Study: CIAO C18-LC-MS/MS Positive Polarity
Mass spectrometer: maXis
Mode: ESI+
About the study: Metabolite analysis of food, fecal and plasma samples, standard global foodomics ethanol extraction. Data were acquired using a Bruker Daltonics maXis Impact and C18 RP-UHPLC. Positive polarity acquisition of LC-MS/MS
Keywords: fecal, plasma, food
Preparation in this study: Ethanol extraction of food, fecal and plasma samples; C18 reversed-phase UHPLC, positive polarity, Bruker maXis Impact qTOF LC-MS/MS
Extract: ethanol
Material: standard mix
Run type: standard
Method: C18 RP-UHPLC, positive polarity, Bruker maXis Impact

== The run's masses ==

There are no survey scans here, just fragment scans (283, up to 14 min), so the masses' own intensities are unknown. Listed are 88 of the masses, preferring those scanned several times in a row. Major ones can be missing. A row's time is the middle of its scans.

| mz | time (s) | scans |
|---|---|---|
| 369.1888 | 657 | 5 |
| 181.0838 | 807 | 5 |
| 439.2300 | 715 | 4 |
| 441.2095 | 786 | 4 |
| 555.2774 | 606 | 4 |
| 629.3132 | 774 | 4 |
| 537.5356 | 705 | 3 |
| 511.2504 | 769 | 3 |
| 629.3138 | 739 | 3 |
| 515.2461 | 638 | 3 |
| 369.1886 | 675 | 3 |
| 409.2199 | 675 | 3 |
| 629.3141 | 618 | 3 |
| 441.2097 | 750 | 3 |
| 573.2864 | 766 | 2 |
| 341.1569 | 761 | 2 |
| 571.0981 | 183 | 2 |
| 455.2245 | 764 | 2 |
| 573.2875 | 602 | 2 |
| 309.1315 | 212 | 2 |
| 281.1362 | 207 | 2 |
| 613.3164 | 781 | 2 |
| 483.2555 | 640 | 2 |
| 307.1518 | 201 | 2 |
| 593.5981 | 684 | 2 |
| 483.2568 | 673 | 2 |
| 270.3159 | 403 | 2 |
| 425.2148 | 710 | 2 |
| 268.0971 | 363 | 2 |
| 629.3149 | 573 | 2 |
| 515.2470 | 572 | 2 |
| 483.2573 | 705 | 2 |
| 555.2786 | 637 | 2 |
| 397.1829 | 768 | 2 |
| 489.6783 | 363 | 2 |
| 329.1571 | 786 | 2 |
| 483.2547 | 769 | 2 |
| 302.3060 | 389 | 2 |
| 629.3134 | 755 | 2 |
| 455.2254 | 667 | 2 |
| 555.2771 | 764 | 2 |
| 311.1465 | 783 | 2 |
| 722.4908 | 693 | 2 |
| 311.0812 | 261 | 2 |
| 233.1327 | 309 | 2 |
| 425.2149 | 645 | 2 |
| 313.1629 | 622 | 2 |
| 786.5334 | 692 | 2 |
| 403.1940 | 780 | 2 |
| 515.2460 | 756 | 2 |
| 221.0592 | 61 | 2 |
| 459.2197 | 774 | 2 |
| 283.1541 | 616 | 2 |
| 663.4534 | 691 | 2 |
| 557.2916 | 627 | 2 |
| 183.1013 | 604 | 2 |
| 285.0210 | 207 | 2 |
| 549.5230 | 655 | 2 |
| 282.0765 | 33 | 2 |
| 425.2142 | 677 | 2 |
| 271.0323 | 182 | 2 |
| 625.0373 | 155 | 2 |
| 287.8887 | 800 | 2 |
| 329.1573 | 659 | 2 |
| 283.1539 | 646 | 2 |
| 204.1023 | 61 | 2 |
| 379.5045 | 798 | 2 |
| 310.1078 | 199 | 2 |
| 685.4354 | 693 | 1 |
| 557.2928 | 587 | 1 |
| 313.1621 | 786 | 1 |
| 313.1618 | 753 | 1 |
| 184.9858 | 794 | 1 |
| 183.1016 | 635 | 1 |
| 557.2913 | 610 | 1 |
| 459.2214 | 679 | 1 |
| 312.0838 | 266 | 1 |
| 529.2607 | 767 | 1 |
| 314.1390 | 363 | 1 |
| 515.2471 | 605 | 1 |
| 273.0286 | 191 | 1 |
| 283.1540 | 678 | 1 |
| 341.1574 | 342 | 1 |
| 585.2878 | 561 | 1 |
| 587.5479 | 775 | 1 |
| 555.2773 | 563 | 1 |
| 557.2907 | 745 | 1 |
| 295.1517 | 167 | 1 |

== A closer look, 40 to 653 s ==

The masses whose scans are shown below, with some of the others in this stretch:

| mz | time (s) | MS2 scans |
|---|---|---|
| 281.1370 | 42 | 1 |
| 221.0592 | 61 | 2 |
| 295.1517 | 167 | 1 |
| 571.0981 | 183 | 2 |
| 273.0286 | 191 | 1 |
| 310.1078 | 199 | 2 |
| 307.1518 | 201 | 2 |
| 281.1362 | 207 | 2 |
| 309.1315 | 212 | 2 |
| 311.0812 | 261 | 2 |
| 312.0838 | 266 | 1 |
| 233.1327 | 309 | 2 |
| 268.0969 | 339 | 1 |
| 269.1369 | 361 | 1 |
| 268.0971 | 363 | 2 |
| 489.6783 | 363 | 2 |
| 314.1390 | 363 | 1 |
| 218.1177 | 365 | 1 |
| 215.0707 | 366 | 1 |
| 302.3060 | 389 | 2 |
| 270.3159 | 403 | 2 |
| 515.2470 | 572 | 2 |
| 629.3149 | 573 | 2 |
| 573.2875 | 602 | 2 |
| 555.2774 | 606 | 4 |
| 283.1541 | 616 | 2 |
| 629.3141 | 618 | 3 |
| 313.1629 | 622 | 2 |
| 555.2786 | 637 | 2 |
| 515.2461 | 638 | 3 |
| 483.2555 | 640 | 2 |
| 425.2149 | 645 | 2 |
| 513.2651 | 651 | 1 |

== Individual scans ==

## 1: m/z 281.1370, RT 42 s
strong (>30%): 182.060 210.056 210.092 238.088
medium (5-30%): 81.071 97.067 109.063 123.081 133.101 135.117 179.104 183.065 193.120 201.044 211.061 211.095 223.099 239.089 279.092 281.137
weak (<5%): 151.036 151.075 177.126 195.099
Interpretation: By mass alone: 135.117 C10H15+, 133.101 C10H13+.

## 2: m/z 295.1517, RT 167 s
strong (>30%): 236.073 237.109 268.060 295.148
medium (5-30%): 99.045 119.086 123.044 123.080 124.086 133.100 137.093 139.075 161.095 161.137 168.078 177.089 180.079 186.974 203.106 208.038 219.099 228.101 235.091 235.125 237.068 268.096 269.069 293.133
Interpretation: Precursor loses C6H10O5 to 133.100. By mass alone: 119.086 C9H11+.

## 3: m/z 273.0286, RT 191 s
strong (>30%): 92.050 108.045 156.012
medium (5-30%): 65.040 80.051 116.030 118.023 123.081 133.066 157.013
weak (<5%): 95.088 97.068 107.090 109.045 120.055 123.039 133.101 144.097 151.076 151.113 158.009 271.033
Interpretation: By mass alone: 108.045 C6H6NO+, 92.050 C6H6N+, 80.051 C5H6N+. Ranked ion formulas (unconfirmed): C8H9N4O5S+ 0.41.

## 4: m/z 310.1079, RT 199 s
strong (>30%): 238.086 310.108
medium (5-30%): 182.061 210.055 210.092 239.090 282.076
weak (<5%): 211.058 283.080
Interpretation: Tentative composition C18H16NO4+. (p = 0.58).
Assigned peaks: 310.108 C18H16NO4+ precursor; 282.076 C16H12NO4+; 238.086 C15H12NO2+; 210.092 C14H12NO+; 210.055 C13H8NO2+; 182.061 C12H8NO+

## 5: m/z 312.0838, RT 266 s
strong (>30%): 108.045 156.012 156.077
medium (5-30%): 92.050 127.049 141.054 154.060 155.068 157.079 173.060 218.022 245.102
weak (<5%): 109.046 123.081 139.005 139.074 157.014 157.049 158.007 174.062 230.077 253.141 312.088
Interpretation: By mass alone: 108.045 C6H6NO+, 92.050 C6H6N+. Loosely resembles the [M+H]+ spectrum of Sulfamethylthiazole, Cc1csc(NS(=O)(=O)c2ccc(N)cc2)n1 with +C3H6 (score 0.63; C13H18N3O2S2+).

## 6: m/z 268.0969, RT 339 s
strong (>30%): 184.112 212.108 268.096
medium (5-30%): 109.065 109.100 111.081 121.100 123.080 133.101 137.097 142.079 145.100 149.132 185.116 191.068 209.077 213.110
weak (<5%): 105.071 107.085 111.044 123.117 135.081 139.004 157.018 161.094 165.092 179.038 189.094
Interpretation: Tentative composition C16H14NO3+. (p = 0.82).
Assigned peaks: 268.096 C16H14NO3+ precursor; 212.108 C14H14NO+; 184.112 C13H14N+; 111.044 C6H7O2+; 109.065 C7H9O+; 105.071 C8H9+

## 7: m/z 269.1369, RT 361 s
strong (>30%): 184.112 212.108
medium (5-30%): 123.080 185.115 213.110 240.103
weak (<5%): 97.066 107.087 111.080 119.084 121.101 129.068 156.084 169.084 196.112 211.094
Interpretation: Tentative composition C14H21O5+. The call may need more than this one scan.

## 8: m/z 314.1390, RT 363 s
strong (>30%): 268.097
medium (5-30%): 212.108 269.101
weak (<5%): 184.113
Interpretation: Likely Coumarin 314, CCOC(=O)c1cc2cc3c4c(c2oc1=O)CCCN4CCC3 (C18H19NO4, [M+H]+). (p = 0.89). Class: Coumarins and derivatives.
Assigned peaks: 268.097 C16H14NO3+; 212.108 C14H14NO+; 184.113 C13H14N+
Candidates for C18H19NO4 [M+H]+, with the chance of each: Coumarin 314, CCOC(=O)c1cc2cc3c4c(c2oc1=O)CCCN4CCC3: 0.89; none of these: 0.11

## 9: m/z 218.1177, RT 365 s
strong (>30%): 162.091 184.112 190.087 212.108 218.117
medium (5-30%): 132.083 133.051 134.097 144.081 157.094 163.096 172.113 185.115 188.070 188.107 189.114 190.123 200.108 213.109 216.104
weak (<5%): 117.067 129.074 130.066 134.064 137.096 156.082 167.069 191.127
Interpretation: Ion formula C13H16NO2+; adduct and structure open. (p = 1.00).
Assigned peaks: 218.117 C13H16NO2+ precursor; 200.108 C13H14NO+; 190.123 C12H16NO+; 190.087 C11H12NO2+; 189.114 C12H15NO+•; 188.107 C12H14NO+; 188.070 C11H10NO2+; 172.113 C12H14N+; 162.091 C10H12NO+; 144.081 C10H10N+; 134.097 C9H12N+; 130.066 C9H8N+

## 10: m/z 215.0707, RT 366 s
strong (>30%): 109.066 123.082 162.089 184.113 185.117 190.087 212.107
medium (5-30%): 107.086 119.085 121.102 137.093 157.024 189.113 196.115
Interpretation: By mass alone: 109.066 C7H9O+.

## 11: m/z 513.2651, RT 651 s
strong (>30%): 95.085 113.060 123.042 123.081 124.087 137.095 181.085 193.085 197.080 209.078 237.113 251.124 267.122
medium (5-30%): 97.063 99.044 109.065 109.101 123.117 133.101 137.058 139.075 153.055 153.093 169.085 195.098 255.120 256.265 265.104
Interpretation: By mass alone: 133.101 C10H13+, 123.117 C9H15+, 109.101 C8H13+, 95.085 C7H11+.

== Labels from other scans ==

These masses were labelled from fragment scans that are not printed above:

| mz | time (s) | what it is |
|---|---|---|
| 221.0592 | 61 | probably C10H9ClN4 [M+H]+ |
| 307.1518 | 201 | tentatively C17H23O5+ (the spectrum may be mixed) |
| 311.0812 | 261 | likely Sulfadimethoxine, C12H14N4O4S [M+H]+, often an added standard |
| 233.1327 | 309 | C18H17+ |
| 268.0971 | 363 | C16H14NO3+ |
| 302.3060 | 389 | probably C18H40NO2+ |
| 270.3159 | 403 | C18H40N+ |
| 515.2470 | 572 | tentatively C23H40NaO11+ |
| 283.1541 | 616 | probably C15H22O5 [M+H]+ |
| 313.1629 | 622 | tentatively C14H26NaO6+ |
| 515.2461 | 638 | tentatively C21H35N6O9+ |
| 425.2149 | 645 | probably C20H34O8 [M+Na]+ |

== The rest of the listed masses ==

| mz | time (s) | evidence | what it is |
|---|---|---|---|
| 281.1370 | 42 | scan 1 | no label |
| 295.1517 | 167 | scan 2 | no label |
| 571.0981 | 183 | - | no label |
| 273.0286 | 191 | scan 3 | no label |
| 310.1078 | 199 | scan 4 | tentatively C18H16NO4+ |
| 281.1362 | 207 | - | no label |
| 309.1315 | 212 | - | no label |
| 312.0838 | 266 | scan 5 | no label |
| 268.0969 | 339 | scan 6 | tentatively C16H14NO3+ |
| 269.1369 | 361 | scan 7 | tentatively C14H21O5+ |
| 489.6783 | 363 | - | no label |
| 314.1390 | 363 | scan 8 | likely Coumarin 314, C18H19NO4 [M+H]+, usually a lab contaminant |
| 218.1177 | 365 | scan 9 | C13H16NO2+ |
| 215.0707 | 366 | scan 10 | no label |
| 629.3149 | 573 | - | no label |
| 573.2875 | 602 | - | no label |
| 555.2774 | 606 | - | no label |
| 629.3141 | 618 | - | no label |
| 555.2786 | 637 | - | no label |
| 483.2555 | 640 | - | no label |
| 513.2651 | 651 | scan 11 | no label |